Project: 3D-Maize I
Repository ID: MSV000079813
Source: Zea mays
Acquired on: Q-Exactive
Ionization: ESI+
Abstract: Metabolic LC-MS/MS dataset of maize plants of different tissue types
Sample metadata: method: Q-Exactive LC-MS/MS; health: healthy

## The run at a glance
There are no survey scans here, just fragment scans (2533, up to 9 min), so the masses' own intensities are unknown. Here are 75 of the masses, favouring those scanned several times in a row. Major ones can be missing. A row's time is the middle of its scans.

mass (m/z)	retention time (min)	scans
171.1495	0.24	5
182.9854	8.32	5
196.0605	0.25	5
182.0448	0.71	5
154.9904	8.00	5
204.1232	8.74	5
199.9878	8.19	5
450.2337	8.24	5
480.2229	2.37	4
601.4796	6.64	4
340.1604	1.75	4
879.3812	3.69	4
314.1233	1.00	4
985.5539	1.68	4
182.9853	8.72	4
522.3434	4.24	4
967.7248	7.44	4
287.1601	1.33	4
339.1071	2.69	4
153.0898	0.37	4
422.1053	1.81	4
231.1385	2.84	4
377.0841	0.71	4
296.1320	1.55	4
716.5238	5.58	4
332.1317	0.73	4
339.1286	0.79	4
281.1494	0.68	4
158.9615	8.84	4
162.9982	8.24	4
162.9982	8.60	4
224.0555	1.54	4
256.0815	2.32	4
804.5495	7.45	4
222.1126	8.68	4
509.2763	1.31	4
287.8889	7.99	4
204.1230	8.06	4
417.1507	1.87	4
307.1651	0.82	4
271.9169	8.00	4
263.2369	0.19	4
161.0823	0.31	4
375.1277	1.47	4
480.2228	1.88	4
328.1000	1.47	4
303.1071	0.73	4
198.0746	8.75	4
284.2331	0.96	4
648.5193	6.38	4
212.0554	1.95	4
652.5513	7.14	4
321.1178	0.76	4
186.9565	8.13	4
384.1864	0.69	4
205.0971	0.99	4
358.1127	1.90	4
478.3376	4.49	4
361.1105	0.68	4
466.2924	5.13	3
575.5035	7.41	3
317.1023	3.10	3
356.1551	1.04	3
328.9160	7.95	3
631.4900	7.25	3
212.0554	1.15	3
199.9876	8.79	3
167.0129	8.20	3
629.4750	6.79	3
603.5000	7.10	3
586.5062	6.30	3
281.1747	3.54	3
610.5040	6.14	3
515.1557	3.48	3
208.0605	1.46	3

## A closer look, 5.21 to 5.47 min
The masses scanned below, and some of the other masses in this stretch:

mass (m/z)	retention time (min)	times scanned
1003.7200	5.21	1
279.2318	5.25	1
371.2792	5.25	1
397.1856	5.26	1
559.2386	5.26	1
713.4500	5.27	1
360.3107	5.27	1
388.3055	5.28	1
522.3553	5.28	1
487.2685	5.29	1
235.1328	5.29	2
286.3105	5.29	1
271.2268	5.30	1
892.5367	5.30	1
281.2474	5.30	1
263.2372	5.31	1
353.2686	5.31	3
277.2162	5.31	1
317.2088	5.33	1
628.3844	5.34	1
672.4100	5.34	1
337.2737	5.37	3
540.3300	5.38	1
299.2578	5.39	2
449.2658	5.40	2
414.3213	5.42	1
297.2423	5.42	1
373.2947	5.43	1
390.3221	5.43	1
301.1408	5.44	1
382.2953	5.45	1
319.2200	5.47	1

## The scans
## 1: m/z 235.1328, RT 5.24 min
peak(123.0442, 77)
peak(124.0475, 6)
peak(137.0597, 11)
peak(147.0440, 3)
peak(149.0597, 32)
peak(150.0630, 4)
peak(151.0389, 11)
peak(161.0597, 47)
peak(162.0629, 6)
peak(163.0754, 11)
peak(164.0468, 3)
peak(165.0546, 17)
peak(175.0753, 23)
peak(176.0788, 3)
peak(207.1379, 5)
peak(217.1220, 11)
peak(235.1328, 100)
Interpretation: Composition C14H19O3+; not identified further. Estimated probability 1.00.
Fragment ions: 123.0442 C7H7O2+; 137.0597 C8H9O2+; 149.0597 C9H9O2+; 151.0389 C8H7O3+; 161.0597 C10H9O2+; 163.0754 C10H11O2+; 165.0546 C9H9O3+; 175.0753 C11H11O2+; 207.1379 C13H19O2+; 217.1220 C14H17O2+; 235.1328 C14H19O3+ precursor

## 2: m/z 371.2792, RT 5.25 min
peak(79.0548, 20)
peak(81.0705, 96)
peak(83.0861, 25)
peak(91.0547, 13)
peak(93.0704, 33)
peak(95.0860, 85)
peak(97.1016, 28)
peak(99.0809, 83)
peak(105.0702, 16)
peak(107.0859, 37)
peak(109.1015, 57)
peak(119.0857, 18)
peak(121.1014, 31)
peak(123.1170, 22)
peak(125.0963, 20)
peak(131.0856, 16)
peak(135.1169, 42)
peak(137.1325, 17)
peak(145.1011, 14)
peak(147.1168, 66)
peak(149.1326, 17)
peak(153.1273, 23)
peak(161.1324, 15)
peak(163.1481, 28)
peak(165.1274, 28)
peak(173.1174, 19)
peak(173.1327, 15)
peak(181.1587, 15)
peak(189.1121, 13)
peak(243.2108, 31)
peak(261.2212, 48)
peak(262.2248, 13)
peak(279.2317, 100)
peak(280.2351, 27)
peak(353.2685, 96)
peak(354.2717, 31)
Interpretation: Probably MG 18:2;O, C21H38O5, as [M+H]+. Estimated probability 0.71.
Fragment ions: 79.0548 C6H7+; 81.0705 C6H9+; 83.0861 C6H11+; 91.0547 C7H7+; 93.0704 C7H9+; 95.0860 C7H11+; 97.1016 C7H13+; 99.0809 C6H11O+; 105.0702 C8H9+; 107.0859 C8H11+; 109.1015 C8H13+; 119.0857 C9H11+; 121.1014 C9H13+; 123.1170 C9H15+; 125.0963 C8H13O+; 131.0856 C10H11+; 135.1169 C10H15+; 137.1325 C10H17+; 145.1011 C11H13+; 147.1168 C11H15+; 149.1326 C11H17+; 153.1273 C10H17O+; 161.1324 C12H17+; 163.1481 C12H19+; 165.1274 C11H17O+; 173.1174 C9H17O3+; 173.1327 C13H17+; 181.1587 C12H21O+; 189.1121 C9H17O4+; 243.2108 C18H27+; 261.2212 C18H29O+; 279.2317 C18H31O2+; 353.2685 C21H37O4+

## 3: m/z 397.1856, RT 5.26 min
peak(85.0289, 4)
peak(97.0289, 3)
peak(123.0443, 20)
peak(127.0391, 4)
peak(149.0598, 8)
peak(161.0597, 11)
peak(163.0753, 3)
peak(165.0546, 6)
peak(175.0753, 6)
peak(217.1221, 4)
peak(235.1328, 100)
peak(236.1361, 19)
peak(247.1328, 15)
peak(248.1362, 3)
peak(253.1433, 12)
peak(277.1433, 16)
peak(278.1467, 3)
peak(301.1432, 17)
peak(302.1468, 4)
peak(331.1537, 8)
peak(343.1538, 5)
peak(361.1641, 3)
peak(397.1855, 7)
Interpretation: Composition C20H29O8+; not identified further. Estimated probability 1.00.
Fragment ions: 123.0443 C7H7O2+; 149.0598 C9H9O2+; 161.0597 C10H9O2+; 165.0546 C9H9O3+; 175.0753 C11H11O2+; 235.1328 C14H19O3+; 247.1328 C15H19O3+; 253.1433 C14H21O4+; 277.1433 C16H21O4+; 301.1432 C18H21O4+; 331.1537 C19H23O5+; 343.1538 C20H23O5+; 397.1855 C20H29O8+ precursor

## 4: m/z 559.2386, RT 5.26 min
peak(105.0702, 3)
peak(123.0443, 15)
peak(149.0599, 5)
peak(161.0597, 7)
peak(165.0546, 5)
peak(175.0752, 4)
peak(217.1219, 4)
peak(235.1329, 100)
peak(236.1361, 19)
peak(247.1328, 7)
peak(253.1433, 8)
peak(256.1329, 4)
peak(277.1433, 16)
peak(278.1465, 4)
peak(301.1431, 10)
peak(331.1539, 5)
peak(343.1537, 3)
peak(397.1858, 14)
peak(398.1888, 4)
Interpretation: Composition C26H39O13+; not identified further. Estimated probability 0.95.
Fragment ions: 123.0443 C7H7O2+; 149.0599 C9H9O2+; 161.0597 C10H9O2+; 165.0546 C9H9O3+; 235.1329 C14H19O3+; 247.1328 C15H19O3+; 253.1433 C14H21O4+; 277.1433 C16H21O4+; 301.1431 C18H21O4+; 331.1539 C19H23O5+; 397.1858 C20H29O8+

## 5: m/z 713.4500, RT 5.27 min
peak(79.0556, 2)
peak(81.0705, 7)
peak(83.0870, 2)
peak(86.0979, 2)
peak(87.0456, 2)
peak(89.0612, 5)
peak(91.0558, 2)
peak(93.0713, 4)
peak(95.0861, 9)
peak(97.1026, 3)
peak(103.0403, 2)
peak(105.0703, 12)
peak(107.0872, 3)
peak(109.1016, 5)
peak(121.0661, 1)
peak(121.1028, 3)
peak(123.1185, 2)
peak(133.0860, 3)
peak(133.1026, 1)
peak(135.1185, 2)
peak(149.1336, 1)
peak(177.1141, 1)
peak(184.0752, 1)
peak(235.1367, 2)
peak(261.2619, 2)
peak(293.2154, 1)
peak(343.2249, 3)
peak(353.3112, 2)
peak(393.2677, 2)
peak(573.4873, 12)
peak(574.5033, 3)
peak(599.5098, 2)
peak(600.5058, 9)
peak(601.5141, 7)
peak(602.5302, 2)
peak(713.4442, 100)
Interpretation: Small ions: 149.1336 C11H17+, 109.1016 C8H13+, 105.0703 C8H9+, 95.0861 C7H11+, 81.0705 C6H9+.

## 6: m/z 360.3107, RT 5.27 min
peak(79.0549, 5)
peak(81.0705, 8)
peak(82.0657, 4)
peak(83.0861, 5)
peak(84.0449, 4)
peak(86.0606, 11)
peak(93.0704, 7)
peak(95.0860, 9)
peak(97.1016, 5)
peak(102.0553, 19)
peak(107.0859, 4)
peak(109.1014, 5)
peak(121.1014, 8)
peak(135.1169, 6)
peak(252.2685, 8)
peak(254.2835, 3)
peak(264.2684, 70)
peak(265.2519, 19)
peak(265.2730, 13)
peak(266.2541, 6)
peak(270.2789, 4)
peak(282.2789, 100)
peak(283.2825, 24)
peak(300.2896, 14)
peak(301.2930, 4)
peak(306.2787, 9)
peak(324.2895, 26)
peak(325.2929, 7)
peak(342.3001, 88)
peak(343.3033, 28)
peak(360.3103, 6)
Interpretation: Level 3: C20H41NO4 | [M+H]+ | Cer 20:0;O3 or isomer. (ceramide).
Fragment ions: 79.0549 C6H7+; 81.0705 C6H9+; 82.0657 C5H8N+; 83.0861 C6H11+; 84.0449 C4H6NO+; 86.0606 C4H8NO+; 93.0704 C7H9+; 95.0860 C7H11+; 97.1016 C7H13+; 102.0553 C4H8NO2+; 107.0859 C8H11+; 109.1014 C8H13+; 121.1014 C9H13+; 135.1169 C10H15+; 252.2685 C17H34N+; 254.2835 C17H36N+; 264.2684 C18H34N+; 265.2519 C18H33O+; 270.2789 C17H36NO+; 282.2789 C18H36NO+; 300.2896 C18H38NO2+; 306.2787 C20H36NO+; 324.2895 C20H38NO2+; 342.3001 C20H40NO3+; 360.3103 C20H42NO4+ precursor

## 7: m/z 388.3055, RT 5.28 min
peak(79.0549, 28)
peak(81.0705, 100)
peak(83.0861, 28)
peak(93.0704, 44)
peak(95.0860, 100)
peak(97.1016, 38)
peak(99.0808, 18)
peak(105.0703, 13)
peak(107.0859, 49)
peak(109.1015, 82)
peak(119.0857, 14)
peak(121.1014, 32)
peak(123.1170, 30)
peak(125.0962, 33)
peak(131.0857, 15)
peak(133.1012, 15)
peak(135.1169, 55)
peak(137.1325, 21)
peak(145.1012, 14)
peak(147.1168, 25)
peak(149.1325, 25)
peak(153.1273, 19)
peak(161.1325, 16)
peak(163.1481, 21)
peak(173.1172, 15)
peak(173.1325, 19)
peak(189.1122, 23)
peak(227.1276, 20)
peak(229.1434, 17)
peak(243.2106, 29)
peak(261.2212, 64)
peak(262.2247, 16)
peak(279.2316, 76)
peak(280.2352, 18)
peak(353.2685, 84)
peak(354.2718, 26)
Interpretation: Elutes with scan 2, and the two masses fit one molecule, C21H38O5, as [M+H]+ there and [M+NH4]+ here. So this ion is probably C21H42NO5+.
Fragment ions: 79.0549 C6H7+; 81.0705 C6H9+; 83.0861 C6H11+; 93.0704 C7H9+; 95.0860 C7H11+; 97.1016 C7H13+; 99.0808 C6H11O+; 105.0703 C8H9+; 107.0859 C8H11+; 109.1015 C8H13+; 119.0857 C9H11+; 121.1014 C9H13+; 123.1170 C9H15+; 125.0962 C8H13O+; 131.0857 C10H11+; 133.1012 C10H13+; 135.1169 C10H15+; 137.1325 C10H17+; 145.1012 C11H13+; 147.1168 C11H15+; 149.1325 C11H17+; 153.1273 C10H17O+; 161.1325 C12H17+; 163.1481 C12H19+; 173.1172 C9H17O3+; 173.1325 C13H17+; 189.1122 C9H17O4+; 229.1434 C12H21O4+; 243.2106 C18H27+; 261.2212 C18H29O+; 279.2316 C18H31O2+; 353.2685 C21H37O4+

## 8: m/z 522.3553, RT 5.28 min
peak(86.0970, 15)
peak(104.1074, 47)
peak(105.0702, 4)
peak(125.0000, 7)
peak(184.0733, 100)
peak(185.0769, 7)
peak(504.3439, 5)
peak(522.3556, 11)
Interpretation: [M+H]+ of LPC 18:1, C26H52NO7P (rule-based lipid annotation).
Fragment ions: 86.0970 C5H12N+; 104.1074 C5H14NO+; 105.0702 C8H9+; 125.0000 C2H6O4P+; 184.0733 C5H15NO4P+; 504.3439 C26H51NO6P+; 522.3556 C26H53NO7P+ precursor

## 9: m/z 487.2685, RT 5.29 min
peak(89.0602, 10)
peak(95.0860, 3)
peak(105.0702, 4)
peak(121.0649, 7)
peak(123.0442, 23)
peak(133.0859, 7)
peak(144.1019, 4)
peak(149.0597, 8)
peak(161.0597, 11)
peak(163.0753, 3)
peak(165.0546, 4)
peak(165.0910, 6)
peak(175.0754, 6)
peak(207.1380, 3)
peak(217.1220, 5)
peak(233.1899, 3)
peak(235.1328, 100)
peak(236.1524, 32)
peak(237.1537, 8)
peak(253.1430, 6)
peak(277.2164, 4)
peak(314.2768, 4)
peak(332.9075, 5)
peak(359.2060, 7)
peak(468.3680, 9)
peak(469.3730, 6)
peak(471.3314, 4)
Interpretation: Tentatively Prasinic acid, CCCCCCCc1cc(OC(=O)c2c(O)cc(O)cc2CCCCCCC)cc(O)c1C(=O)O (C28H38O7, [M+H]+). Estimated probability 0.59. Likely class: Depsides and depsidones.
Fragment ions: 105.0702 C8H9+; 121.0649 C8H9O+; 123.0442 C7H7O2+; 149.0597 C9H9O2+; 161.0597 C10H9O2+; 165.0546 C9H9O3+; 165.0910 C10H13O2+; 175.0754 C11H11O2+; 217.1220 C14H17O2+; 235.1328 C14H19O3+; 253.1430 C14H21O4+; 359.2060 C18H31O7+
Ranked candidates for C28H38O7 [M+H]+: Prasinic acid, CCCCCCCc1cc(OC(=O)c2c(O)cc(O)cc2CCCCCCC)cc(O)c1C(=O)O: 0.59; other: 0.41

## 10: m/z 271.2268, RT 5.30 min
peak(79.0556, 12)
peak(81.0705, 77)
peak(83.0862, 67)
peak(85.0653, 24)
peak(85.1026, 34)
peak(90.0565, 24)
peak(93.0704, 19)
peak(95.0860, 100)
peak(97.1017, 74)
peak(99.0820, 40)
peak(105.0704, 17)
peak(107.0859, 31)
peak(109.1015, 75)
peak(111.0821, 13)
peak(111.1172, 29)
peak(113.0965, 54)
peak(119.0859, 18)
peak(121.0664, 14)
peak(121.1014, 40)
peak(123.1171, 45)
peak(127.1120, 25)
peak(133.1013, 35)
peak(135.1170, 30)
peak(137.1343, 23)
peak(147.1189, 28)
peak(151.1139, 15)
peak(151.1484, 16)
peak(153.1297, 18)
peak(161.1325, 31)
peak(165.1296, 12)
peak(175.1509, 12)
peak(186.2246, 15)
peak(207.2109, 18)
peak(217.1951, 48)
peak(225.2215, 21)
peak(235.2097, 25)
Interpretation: Ion C16H31O3+, likely [M+H]+ of C16H30O3; structure open. Estimated probability 0.91.
Fragment ions: 81.0705 C6H9+; 83.0862 C6H11+; 85.0653 C5H9O+; 93.0704 C7H9+; 95.0860 C7H11+; 97.1017 C7H13+; 105.0704 C8H9+; 107.0859 C8H11+; 109.1015 C8H13+; 111.1172 C8H15+; 113.0965 C7H13O+; 119.0859 C9H11+; 121.1014 C9H13+; 123.1171 C9H15+; 127.1120 C8H15O+; 133.1013 C10H13+; 135.1170 C10H15+; 151.1484 C11H19+; 207.2109 C15H27+; 217.1951 C16H25+; 225.2215 C15H29O+

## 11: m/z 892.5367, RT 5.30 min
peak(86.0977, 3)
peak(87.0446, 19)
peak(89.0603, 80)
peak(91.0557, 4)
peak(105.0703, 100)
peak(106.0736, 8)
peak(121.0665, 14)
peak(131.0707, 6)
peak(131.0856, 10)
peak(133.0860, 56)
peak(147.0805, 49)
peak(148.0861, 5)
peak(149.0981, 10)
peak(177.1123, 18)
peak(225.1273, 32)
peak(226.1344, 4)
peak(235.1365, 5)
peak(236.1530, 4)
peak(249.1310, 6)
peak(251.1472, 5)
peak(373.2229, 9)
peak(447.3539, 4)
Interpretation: Ion C48H78NO14+, likely [M+NH4]+ of C48H74O14; structure open. Estimated probability 0.93. Likely class: Benzene and substituted derivatives.
Fragment ions: 87.0446 C4H7O2+; 105.0703 C8H9+; 131.0707 C6H11O3+; 131.0856 C10H11+; 147.0805 C10H11O+; 225.1273 C16H17O+; 373.2229 C19H33O7+

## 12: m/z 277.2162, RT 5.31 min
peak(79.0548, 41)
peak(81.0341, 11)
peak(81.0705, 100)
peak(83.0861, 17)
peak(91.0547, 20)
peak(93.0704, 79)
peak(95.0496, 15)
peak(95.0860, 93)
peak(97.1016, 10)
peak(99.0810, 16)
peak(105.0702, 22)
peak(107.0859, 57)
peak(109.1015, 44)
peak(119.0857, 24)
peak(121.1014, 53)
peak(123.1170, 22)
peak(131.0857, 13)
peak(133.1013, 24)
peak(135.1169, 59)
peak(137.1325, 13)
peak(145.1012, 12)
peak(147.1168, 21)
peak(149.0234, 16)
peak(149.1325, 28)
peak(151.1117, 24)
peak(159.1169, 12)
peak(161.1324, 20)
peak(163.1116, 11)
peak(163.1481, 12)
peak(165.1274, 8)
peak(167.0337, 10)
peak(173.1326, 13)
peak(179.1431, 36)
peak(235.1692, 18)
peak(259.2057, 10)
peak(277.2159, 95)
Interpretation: Composition C18H29O2+; not identified further. Estimated probability 1.00.
Fragment ions: 79.0548 C6H7+; 81.0341 C5H5O+; 81.0705 C6H9+; 83.0861 C6H11+; 91.0547 C7H7+; 93.0704 C7H9+; 95.0496 C6H7O+; 95.0860 C7H11+; 97.1016 C7H13+; 99.0810 C6H11O+; 105.0702 C8H9+; 107.0859 C8H11+; 109.1015 C8H13+; 119.0857 C9H11+; 121.1014 C9H13+; 123.1170 C9H15+; 131.0857 C10H11+; 133.1013 C10H13+; 135.1169 C10H15+; 137.1325 C10H17+; 145.1012 C11H13+; 147.1168 C11H15+; 149.1325 C11H17+; 151.1117 C10H15O+; 159.1169 C12H15+; 161.1324 C12H17+; 163.1116 C11H15O+; 163.1481 C12H19+; 165.1274 C11H17O+; 173.1326 C13H17+; 179.1431 C12H19O+; 235.1692 C15H23O2+; 259.2057 C18H27O+; 277.2159 C18H29O2+ precursor

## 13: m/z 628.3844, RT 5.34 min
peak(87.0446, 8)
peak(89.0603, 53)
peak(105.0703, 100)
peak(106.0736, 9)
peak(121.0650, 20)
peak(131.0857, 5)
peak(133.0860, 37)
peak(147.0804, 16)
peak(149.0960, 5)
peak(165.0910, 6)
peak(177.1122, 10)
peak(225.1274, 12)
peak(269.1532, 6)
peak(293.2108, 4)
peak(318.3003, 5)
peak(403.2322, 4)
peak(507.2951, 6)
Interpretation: Tentative composition C36H54NO8+. Estimated probability 0.78.
Fragment ions: 87.0446 C4H7O2+; 105.0703 C8H9+; 121.0650 C8H9O+; 131.0857 C10H11+; 147.0804 C10H11O+; 149.0960 C10H13O+; 165.0910 C10H13O2+; 225.1274 C16H17O+; 269.1532 C18H21O2+; 318.3003 C18H40NO3+; 403.2322 C20H35O8+; 507.2951 C28H43O8+

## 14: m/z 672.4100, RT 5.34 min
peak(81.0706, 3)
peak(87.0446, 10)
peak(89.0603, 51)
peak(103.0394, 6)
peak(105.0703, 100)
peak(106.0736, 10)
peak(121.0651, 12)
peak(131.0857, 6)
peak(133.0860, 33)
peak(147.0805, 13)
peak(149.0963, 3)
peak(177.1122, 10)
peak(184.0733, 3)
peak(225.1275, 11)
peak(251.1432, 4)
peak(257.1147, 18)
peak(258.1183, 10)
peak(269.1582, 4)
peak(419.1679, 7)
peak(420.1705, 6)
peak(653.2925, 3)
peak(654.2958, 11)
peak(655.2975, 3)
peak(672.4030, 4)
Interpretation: Small ions: 131.0857 C10H11+, 121.0651 C8H9O+, 105.0703 C8H9+, 103.0394 C4H7O3+, 89.0603 C4H9O2+, 87.0446 C4H7O2+.

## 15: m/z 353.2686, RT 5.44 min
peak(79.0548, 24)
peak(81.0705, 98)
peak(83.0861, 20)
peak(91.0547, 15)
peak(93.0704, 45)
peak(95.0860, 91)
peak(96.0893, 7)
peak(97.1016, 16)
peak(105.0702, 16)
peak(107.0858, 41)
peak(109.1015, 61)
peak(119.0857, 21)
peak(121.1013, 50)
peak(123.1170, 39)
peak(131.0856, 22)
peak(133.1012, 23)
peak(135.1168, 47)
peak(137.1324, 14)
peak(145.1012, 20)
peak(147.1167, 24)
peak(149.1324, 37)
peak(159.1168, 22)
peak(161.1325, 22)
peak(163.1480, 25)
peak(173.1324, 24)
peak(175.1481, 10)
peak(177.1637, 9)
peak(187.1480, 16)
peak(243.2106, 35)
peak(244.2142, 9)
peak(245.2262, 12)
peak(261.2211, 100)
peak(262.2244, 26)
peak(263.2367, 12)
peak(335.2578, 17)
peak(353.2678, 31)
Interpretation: Elutes with scan 2, and the two masses fit one molecule, C21H38O5, as [M+H]+ there and [M+H-H2O]+ here. Without that clue: A weak lead: MG 18:3, C21H36O4, [M+H]+. Estimated probability 0.57.
Fragment ions: 79.0548 C6H7+; 81.0705 C6H9+; 83.0861 C6H11+; 91.0547 C7H7+; 93.0704 C7H9+; 95.0860 C7H11+; 97.1016 C7H13+; 105.0702 C8H9+; 107.0858 C8H11+; 109.1015 C8H13+; 119.0857 C9H11+; 121.1013 C9H13+; 123.1170 C9H15+; 131.0856 C10H11+; 133.1012 C10H13+; 135.1168 C10H15+; 137.1324 C10H17+; 145.1012 C11H13+; 147.1167 C11H15+; 149.1324 C11H17+; 159.1168 C12H15+; 161.1325 C12H17+; 163.1480 C12H19+; 173.1324 C13H17+; 175.1481 C13H19+; 177.1637 C13H21+; 187.1480 C14H19+; 243.2106 C18H27+; 245.2262 C18H29+; 261.2211 C18H29O+; 263.2367 C18H31O+; 335.2578 C21H35O3+; 353.2678 C21H37O4+ precursor

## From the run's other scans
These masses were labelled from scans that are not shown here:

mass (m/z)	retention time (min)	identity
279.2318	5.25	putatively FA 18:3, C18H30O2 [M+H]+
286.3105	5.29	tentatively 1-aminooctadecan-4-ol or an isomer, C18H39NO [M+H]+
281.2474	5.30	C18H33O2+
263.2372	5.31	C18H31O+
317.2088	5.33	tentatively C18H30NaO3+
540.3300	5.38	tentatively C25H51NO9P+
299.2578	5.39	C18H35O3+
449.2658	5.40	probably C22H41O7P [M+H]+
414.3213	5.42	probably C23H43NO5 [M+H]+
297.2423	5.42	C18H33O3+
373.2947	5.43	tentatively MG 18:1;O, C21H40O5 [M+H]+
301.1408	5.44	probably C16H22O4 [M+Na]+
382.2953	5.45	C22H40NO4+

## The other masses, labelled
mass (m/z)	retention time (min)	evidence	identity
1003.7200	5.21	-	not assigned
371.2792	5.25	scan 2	likely MG 18:2;O, C21H38O5 [M+H]+
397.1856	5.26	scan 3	C20H29O8+
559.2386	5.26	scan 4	C26H39O13+
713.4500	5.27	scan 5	not assigned
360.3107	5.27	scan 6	tentatively Cer 20:0;O3 or an isomer, C20H41NO4 [M+H]+
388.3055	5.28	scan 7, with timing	probably [M+NH4]+ of the molecule that gives 371.2792 (likely MG 18:2;O)
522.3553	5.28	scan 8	LPC 18:1, C26H52NO7P [M+H]+
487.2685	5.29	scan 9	tentatively Prasinic acid, C28H38O7 [M+H]+
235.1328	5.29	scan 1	C14H19O3+
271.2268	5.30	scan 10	probably C16H30O3 [M+H]+
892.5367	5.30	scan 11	probably C48H74O14 [M+NH4]+
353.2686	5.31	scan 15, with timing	tentatively MG 18:3, C21H36O4 [M+H]+, though it may just be [M+H-H2O]+ of the molecule that gives 371.2792 (likely MG 18:2;O)
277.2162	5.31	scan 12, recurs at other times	C18H29O2+ (perhaps background, or a peak's tail)
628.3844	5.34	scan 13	tentatively C36H54NO8+
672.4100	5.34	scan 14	not assigned
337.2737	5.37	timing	probably [M+H-2H2O]+ of the molecule that gives 373.2947 (tentatively MG 18:1;O)
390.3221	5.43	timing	probably [M+NH4]+ of the molecule that gives 373.2947 (tentatively MG 18:1;O)
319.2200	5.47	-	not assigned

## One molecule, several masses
- At 5.25 min, 2 masses probably come from one molecule, likely MG 18:2;O (C21H38O5): 371.2792 [M+H]+ and 388.3055 [M+NH4]+.
- At 5.43 min, 3 masses probably come from one molecule, tentatively MG 18:1;O (C21H40O5): 373.2947 [M+H]+, 390.3221 [M+NH4]+ and 337.2737 [M+H-2H2O]+.